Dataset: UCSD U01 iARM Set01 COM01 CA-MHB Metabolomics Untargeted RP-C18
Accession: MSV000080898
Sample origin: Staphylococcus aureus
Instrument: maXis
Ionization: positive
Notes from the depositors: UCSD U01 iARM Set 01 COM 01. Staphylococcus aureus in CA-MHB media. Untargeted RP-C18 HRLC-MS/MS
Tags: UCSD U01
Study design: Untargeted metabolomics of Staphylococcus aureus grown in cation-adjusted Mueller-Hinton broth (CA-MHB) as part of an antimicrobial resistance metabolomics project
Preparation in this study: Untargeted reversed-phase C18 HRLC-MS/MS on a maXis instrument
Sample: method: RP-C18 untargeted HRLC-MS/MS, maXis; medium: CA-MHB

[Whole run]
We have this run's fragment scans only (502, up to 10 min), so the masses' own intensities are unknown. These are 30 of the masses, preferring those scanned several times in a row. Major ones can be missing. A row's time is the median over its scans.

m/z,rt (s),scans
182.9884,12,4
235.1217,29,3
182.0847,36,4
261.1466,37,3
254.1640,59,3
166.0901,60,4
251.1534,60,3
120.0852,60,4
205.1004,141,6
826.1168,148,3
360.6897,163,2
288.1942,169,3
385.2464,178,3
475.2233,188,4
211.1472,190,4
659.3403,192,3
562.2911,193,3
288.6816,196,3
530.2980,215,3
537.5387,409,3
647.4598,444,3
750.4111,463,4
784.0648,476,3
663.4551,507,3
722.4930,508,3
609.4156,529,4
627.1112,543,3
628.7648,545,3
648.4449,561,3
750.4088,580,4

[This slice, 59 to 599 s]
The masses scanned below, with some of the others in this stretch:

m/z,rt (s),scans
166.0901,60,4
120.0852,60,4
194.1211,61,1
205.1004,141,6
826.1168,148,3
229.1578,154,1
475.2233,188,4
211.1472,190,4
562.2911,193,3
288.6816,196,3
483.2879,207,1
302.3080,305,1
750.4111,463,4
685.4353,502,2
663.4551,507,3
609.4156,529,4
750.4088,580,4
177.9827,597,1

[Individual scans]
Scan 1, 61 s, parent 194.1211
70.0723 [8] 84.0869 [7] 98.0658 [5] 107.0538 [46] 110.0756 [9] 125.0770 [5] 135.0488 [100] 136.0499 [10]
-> Tentative formulas, best first: C8H20NO2S+, score 0.30.

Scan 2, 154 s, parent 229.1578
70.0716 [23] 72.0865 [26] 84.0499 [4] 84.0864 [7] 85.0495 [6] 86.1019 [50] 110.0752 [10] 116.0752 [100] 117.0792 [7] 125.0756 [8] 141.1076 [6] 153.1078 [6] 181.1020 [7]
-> Ion formula C16H21O+; adduct and structure open. May be an in-source fragment. Some main peaks are unassigned, so the spectrum may be mixed.

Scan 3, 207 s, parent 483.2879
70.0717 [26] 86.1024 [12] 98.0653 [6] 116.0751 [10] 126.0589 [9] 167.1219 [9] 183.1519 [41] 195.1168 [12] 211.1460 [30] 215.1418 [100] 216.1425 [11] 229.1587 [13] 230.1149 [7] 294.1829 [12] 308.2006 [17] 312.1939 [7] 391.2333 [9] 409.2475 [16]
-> Unassigned.

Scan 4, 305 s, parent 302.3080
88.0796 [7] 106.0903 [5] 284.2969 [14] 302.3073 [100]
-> Ion C18H40NO2+, likely [M+H]+ of C18H39NO2; structure open. A better scan would help confirm this. (p = 0.84).
Assigned peaks:
- 302.3073: precursor
- 284.2969: C18H38NO+
Possible structures for C18H39NO2 [M+H]+ (probability):
- 2,2'-(Tetradecylimino)diethanol, CCCCCCCCCCCCCCN(CCO)CCO (0.25)
- other (0.75)

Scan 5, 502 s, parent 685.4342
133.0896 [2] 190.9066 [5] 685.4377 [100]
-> Ion formula C42H63NaO4P+; adduct and structure open. This ion alone may not settle the call.

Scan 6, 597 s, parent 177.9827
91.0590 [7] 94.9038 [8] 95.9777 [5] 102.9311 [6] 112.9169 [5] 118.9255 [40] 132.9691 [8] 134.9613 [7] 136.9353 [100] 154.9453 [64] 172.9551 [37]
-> Reads as inorganic or metal-containing ion. (p = 0.80)

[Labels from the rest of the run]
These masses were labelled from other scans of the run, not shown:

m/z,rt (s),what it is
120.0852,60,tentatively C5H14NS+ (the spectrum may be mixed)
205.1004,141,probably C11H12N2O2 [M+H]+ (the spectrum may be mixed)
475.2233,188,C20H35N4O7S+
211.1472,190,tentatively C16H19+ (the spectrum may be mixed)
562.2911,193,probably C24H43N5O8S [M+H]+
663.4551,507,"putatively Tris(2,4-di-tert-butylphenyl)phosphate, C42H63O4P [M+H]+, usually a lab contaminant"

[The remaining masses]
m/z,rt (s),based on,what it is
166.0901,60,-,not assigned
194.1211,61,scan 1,not assigned
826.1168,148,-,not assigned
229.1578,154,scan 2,probably C16H21O+ (the spectrum may be mixed)
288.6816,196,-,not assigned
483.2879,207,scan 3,not assigned
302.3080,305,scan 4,probably C18H39NO2 [M+H]+
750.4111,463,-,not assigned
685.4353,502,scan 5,probably C42H63NaO4P+
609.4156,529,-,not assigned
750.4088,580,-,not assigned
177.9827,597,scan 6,probably an inorganic or metal-containing ion